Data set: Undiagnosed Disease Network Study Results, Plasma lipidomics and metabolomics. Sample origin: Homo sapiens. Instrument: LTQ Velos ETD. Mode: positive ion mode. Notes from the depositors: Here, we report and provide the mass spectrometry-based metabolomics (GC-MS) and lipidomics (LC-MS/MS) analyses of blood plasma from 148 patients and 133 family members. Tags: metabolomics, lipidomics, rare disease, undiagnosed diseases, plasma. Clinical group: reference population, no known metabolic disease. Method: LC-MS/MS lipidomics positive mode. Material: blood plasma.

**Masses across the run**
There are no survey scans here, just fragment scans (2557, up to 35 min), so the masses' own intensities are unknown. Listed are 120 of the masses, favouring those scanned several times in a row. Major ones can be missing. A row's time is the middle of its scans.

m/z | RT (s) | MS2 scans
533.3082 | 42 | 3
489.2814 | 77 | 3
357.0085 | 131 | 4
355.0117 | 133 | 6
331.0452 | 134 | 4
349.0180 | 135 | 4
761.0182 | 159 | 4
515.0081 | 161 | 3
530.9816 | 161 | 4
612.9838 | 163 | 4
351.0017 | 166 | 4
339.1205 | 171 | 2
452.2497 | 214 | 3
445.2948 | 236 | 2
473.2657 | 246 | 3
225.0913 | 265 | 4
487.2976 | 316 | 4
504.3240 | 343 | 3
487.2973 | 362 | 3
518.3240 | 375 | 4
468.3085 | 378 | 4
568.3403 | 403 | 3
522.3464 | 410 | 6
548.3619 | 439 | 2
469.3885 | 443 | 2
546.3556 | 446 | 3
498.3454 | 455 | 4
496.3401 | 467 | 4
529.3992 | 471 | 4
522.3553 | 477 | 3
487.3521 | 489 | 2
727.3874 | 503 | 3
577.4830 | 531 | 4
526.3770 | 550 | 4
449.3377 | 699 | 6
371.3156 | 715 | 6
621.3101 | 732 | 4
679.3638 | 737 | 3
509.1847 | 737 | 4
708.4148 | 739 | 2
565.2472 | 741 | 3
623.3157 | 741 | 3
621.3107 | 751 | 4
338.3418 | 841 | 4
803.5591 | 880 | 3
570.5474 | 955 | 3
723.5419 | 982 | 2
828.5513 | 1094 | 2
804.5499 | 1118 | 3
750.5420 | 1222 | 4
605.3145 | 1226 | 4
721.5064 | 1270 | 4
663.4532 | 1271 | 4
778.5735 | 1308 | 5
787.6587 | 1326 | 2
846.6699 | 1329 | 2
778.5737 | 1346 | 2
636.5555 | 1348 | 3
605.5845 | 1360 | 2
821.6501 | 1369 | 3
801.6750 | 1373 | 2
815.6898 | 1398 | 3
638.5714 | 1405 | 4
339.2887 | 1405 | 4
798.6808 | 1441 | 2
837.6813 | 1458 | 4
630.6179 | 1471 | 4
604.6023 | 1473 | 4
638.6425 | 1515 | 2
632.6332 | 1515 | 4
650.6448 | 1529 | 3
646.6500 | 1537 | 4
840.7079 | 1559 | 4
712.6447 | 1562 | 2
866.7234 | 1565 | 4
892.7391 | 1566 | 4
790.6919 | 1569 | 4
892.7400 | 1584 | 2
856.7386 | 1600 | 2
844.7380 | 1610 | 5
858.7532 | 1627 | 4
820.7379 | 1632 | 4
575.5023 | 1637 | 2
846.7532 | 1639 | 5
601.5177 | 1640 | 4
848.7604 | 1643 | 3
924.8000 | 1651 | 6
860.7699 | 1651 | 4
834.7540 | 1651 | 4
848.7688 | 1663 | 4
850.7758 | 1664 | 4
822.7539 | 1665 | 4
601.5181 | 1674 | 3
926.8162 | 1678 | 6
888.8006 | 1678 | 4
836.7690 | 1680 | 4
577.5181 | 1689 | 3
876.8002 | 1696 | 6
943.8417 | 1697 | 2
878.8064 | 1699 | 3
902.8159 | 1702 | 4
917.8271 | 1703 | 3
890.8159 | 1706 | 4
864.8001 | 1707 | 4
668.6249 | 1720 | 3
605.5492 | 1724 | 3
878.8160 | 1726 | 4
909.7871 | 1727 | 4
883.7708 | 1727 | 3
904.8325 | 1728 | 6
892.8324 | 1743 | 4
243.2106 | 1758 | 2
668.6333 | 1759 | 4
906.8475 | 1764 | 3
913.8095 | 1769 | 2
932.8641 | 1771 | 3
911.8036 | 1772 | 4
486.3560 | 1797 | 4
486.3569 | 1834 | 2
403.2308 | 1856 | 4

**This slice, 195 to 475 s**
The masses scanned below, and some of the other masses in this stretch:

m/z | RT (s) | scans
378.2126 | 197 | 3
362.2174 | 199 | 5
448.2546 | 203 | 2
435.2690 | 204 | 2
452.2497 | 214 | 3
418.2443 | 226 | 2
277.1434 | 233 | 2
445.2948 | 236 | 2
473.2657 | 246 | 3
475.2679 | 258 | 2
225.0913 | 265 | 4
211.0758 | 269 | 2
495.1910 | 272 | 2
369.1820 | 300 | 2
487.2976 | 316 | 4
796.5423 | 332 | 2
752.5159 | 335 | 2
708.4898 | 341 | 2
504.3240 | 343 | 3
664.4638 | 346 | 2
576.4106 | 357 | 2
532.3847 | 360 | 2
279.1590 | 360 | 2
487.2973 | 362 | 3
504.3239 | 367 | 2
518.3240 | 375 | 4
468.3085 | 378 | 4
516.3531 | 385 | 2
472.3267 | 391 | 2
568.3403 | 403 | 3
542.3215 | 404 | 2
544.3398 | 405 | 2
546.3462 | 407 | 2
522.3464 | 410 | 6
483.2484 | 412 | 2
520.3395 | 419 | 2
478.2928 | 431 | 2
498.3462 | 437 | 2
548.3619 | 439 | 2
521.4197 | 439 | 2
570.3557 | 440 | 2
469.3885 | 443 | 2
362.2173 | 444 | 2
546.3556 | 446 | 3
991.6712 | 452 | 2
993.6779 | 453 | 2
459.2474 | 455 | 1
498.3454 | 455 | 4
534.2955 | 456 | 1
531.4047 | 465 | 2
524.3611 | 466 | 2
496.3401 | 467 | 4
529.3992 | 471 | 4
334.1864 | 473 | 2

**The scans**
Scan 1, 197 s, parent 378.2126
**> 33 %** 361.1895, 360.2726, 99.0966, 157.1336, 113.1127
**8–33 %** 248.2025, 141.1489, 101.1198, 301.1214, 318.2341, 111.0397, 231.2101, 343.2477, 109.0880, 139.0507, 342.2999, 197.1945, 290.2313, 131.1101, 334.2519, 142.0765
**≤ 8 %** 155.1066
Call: Tentative composition C17H32NO8+. A better scan would help confirm this.

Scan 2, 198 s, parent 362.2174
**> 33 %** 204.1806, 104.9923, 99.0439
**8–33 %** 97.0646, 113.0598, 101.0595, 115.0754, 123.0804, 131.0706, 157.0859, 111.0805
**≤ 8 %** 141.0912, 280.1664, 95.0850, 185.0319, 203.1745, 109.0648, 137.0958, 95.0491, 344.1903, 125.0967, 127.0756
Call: Small ions: 157.0859 C8H13O3+, 141.0912 C8H13O2+, 131.0706 C6H11O3+, 123.0804 C8H11O+, 115.0754 C6H11O2+, 113.0598 C6H9O2+, 111.0805 C7H11O+, 109.0648 C7H9O+, 101.0595 C5H9O2+, 99.0439 C5H7O2+, 97.0646 C6H9O+, 95.0850 C7H11+.

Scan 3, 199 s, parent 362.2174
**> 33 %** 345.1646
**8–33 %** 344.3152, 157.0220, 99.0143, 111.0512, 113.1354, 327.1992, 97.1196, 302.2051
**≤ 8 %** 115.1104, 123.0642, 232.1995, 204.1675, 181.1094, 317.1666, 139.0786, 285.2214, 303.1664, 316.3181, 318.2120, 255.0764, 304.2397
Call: The ion is C17H32NO7+. A better scan would help confirm this.

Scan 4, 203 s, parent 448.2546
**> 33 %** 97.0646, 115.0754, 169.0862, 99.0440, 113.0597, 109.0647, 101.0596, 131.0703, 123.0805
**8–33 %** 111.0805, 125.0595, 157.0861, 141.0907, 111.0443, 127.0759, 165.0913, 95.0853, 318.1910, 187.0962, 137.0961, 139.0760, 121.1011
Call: Tentative composition C21H38NO9+. Estimated probability 0.59.
Assigned peaks: 95.0853: C7H11+ | 97.0646: C6H9O+ | 99.0440: C5H7O2+ | 101.0596: C5H9O2+ | 109.0647: C7H9O+ | 111.0443: C6H7O2+ | 111.0805: C7H11O+ | 113.0597: C6H9O2+ | 115.0754: C6H11O2+ | 121.1011: C9H13+ | 123.0805: C8H11O+ | 125.0595: C7H9O2+ | 127.0759: C7H11O2+ | 131.0703: C6H11O3+ | 137.0961: C9H13O+ | 139.0760: C8H11O2+ | 141.0907: C8H13O2+ | 157.0861: C8H13O3+ | 165.0913: C10H13O2+ | 169.0862: C9H13O3+ | 187.0962: C9H15O4+ | 318.1910: C15H28NO6+

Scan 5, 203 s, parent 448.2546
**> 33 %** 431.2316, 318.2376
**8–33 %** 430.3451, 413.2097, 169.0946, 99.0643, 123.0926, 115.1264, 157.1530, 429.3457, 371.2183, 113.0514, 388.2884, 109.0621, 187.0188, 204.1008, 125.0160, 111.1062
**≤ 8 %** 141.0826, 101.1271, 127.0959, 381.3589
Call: Tentative composition C21H38NO9+. A better scan would help confirm this.

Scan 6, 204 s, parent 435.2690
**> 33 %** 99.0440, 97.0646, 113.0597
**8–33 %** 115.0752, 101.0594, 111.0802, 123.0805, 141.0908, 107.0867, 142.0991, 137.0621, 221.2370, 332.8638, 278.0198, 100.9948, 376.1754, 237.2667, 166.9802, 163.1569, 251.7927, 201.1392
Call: Small ions: 141.0908 C8H13O2+, 123.0805 C8H11O+, 115.0752 C6H11O2+, 113.0597 C6H9O2+, 99.0440 C5H7O2+, 97.0646 C6H9O+. Ranked ion formulas (unconfirmed): C20H39N2O8+ 0.11.

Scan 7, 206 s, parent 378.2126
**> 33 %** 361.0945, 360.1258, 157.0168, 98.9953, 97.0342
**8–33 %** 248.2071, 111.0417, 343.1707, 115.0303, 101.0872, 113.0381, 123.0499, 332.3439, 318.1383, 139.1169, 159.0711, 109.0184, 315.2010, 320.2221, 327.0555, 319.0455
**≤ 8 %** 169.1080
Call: Small ions: 169.1080 C7H13N4O+, 113.0381 C9H5+.

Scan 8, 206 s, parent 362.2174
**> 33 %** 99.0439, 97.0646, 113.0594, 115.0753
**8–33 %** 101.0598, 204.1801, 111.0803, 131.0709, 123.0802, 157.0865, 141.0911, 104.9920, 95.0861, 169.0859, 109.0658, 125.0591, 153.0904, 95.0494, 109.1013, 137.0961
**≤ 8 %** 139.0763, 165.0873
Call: Ion C17H32NO7+, likely [M+NH4]+ of C17H28O7; structure open. Estimated probability 0.77.
Assigned peaks: 95.0494: C6H7O+ | 95.0861: C7H11+ | 97.0646: C6H9O+ | 99.0439: C5H7O2+ | 101.0598: C5H9O2+ | 109.0658: C7H9O+ | 109.1013: C8H13+ | 111.0803: C7H11O+ | 113.0594: C6H9O2+ | 115.0753: C6H11O2+ | 123.0802: C8H11O+ | 125.0591: C7H9O2+ | 131.0709: C6H11O3+ | 137.0961: C9H13O+ | 139.0763: C8H11O2+ | 141.0911: C8H13O2+ | 153.0904: C9H13O2+ | 157.0865: C8H13O3+ | 169.0859: C9H13O3+

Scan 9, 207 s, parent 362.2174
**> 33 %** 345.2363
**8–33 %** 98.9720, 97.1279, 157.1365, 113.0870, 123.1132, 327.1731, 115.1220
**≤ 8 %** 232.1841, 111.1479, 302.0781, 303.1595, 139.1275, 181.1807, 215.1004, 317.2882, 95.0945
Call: The ion is C17H32NO7+. A better scan would help confirm this. Much of the strong signal is not assigned to this ion.

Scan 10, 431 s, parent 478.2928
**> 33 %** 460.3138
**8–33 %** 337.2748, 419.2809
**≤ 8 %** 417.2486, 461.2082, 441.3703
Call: Level 3: LPE 18:2 | C23H44NO7P | [M+H]+. Double-bond position and branching are not determined.
Assigned peaks: 337.2748: C21H37O3+

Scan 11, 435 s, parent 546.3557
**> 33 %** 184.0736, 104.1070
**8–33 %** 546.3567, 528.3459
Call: Lipid: LPC 20:3 (C28H52NO7P, [M+H]+). The chain is known only by its carbons and double bonds.
Assigned peaks: 104.1070: C5H14NO+ | 184.0736: C5H15NO4P+ | 528.3459: C28H51NO6P+ (loss of H2O) | 546.3567: C28H53NO7P+ (precursor)

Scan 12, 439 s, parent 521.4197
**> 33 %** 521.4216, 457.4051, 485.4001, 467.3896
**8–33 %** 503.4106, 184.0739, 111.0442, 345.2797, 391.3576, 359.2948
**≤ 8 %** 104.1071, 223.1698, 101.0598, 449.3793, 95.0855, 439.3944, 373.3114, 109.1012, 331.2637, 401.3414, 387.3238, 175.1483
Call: Tentative composition C32H57O5+. Estimated probability 0.89.
Assigned peaks: 95.0855: C7H11+ | 101.0598: C5H9O2+ | 109.1012: C8H13+ | 111.0442: C6H7O2+ | 175.1483: C13H19+ | 223.1698: C14H23O2+ | 331.2637: C22H35O2+ | 345.2797: C23H37O2+ | 359.2948: C24H39O2+ | 373.3114: C25H41O2+ | 391.3576: C26H47O2+ | 401.3414: C27H45O2+ | 439.3944: C31H51O+ | 449.3793: C32H49O+ | 457.4051: C31H53O2+ (loss of CH2O2 + H2O) | 467.3896: C32H51O2+ (loss of 3 H2O) | 485.4001: C32H53O3+ (loss of 2 H2O) | 503.4106: C32H55O4+ (loss of H2O) | 521.4216: C32H57O5+ (precursor)

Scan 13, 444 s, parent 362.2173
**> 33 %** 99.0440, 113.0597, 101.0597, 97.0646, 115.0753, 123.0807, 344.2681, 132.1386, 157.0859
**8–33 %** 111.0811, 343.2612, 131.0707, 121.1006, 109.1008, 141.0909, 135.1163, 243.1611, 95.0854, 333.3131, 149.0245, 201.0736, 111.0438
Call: The ion is C17H32NO7+. Estimated probability 0.97.
Assigned peaks: 95.0854: C7H11+ | 97.0646: C6H9O+ | 99.0440: C5H7O2+ | 101.0597: C5H9O2+ | 109.1008: C8H13+ | 111.0438: C6H7O2+ | 111.0811: C7H11O+ | 113.0597: C6H9O2+ | 115.0753: C6H11O2+ | 121.1006: C9H13+ | 123.0807: C8H11O+ | 131.0707: C6H11O3+ | 135.1163: C10H15+ | 141.0909: C8H13O2+ | 157.0859: C8H13O3+ | 243.1611: C16H21NO+•

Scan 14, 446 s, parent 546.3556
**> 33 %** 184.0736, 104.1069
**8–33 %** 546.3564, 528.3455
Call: [M+H]+ of LPC 20:3, C28H52NO7P (rule-based lipid annotation).
Assigned peaks: 104.1069: C5H14NO+ | 184.0736: C5H15NO4P+ | 528.3455: C28H51NO6P+ (loss of H2O) | 546.3564: C28H53NO7P+ (precursor)

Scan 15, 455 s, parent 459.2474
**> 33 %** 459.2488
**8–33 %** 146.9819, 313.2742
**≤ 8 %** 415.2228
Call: Tentatively C=COP(=O)(O)OCC(O)COC(=O)CCCCCCCCCCCCCCC or a related isomer (C21H41O7P, [M+Na]+). Estimated probability 0.51. Class: Glycerophospholipids.
Possible structures for C21H41O7P [M+Na]+ (probability): C=COP(=O)(O)OCC(O)COC(=O)CCCCCCCCCCCCCCC, p=0.25 | CCCCCCCCCCCCCCCC(=O)OCC(O)COP1(=O)OCCO1 (in silico), p=0.10 | none of these, p=0.65
Assigned peaks: 146.9819: C2H5NaO4P+ | 313.2742: C19H37O3+ | 415.2228: C19H37NaO6P+ (loss of C2H4O) | 459.2488: C21H41NaO7P+ (precursor)

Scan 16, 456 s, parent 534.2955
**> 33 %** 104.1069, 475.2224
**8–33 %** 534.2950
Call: Tentatively the lipid LPC 16:0 (C24H50NO7P, [M+K]+). Estimated probability 0.51.
Assigned peaks: 104.1069: C5H14NO+ | 475.2224: C21H41KO7P+ (loss of C3H9N) | 534.2950: C24H50KNO7P+ (precursor)

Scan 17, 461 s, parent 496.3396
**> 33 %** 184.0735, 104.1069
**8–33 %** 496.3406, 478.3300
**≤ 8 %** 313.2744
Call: Lipid: LPC 16:0 (C24H50NO7P, [M+H]+).
Assigned peaks: 104.1069: C5H14NO+ | 184.0735: C5H15NO4P+ | 478.3300: C24H49NO6P+ (loss of H2O) | 496.3406: C24H51NO7P+ (precursor)

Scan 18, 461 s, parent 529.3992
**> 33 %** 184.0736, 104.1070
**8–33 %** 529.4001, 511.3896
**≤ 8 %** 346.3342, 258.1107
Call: Formula only (level 4): ion C32H53N2O4+; adduct uncertain.
Assigned peaks: 104.1070: C5H14NO+ | 511.3896: C32H51N2O3+ (loss of H2O) | 529.4001: C32H53N2O4+ (precursor)

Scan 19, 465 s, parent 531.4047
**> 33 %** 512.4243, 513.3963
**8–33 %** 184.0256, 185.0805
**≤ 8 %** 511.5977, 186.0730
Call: Tentative composition C33H55O5+. A better scan would help confirm this. Much of the strong signal is not assigned to this ion.

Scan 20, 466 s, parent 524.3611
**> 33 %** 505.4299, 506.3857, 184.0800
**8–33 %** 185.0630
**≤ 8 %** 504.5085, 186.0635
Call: Tentative composition C26H53NO7P+. The selected precursor is its M+2 isotope peak.

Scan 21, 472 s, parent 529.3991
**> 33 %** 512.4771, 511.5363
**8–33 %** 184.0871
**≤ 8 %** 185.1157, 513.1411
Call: Tentative composition C32H53N2O4+. A better scan would help confirm this. Much of the strong signal is not assigned to this ion.

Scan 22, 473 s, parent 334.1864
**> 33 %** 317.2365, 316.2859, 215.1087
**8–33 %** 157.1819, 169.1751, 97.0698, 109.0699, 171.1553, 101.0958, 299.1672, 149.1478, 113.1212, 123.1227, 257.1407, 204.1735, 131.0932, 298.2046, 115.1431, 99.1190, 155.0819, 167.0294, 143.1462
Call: Tentative composition C15H28NO7+. A better scan would help confirm this.

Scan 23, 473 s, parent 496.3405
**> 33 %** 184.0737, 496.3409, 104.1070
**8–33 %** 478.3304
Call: LPC 16:0, C24H50NO7P, [M+H]+; lysophosphatidylcholine by its class-specific fragments.
Assigned peaks: 104.1070: C5H14NO+ | 184.0737: C5H15NO4P+ | 478.3304: C24H49NO6P+ (loss of H2O) | 496.3409: C24H51NO7P+ (precursor)

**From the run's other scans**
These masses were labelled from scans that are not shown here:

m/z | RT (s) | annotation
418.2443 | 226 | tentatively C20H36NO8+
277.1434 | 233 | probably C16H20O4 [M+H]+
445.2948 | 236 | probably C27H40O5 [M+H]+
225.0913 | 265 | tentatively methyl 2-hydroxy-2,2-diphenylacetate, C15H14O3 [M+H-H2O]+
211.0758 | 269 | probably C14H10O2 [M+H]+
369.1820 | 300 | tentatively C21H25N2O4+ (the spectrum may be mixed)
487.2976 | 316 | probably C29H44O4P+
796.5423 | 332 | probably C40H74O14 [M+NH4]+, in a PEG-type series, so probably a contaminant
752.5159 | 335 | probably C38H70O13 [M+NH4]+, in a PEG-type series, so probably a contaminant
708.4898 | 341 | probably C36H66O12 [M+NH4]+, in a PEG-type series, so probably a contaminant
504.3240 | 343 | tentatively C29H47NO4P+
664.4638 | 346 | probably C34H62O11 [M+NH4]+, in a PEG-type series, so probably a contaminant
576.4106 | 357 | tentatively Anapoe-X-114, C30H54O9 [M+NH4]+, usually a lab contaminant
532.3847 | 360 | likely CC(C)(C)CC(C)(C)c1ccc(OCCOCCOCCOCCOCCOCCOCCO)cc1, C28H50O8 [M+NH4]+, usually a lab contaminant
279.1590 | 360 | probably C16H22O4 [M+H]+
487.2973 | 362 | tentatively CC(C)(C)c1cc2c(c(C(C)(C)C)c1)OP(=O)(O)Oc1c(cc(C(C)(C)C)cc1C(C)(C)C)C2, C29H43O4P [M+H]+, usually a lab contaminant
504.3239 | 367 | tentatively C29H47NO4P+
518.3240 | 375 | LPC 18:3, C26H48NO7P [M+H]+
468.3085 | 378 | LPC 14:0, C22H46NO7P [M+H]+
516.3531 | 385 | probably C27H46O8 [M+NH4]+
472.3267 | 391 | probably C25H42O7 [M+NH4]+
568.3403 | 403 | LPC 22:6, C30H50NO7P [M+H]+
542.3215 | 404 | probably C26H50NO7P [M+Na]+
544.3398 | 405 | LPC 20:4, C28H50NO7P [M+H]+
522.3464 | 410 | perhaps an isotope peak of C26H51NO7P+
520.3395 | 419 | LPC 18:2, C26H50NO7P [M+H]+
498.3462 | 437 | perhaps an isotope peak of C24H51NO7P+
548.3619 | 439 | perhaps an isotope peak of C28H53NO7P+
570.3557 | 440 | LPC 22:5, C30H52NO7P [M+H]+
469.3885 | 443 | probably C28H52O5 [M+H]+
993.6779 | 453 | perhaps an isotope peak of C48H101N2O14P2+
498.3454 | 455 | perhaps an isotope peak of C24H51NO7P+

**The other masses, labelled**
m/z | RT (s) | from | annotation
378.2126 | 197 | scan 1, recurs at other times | tentatively C17H32NO8+ (perhaps background, or a peak's tail)
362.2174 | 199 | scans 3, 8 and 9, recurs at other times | probably C17H28O7 [M+NH4]+ (perhaps background, or a peak's tail)
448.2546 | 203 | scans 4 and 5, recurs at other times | tentatively C21H38NO9+ (perhaps background, or a peak's tail)
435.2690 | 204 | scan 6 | unlabelled
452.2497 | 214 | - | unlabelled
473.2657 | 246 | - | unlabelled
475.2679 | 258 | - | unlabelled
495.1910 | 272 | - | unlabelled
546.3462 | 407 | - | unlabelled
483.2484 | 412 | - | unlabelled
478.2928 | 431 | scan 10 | LPE 18:2, C23H44NO7P [M+H]+
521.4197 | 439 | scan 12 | tentatively C32H57O5+
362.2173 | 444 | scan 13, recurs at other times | C17H32NO7+ (perhaps background, or a peak's tail)
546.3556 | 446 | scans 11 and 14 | LPC 20:3, C28H52NO7P [M+H]+
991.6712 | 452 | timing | probably [2M+H]+ of the molecule that gives 534.2955 (tentatively LPC 16:0)
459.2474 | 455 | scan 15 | tentatively C=COP(=O)(O)OCC(O)COC(=O)CCCCCCCCCCCCCCC or an isomer, C21H41O7P [M+Na]+
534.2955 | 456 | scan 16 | tentatively LPC 16:0, C24H50NO7P [M+K]+
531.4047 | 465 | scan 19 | tentatively C33H55O5+ (the spectrum may be mixed)
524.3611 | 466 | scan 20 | perhaps an isotope peak of C26H53NO7P+
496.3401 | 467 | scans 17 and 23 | LPC 16:0, C24H50NO7P [M+H]+
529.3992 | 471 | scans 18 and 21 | C32H53N2O4+
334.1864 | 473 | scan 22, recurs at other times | tentatively C15H28NO7+ (perhaps background, or a peak's tail)

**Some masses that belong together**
- At 456 s, 2 masses probably come from one molecule, tentatively LPC 16:0 (C24H50NO7P): 534.2955 [M+K]+ and 991.6712 [2M+H]+.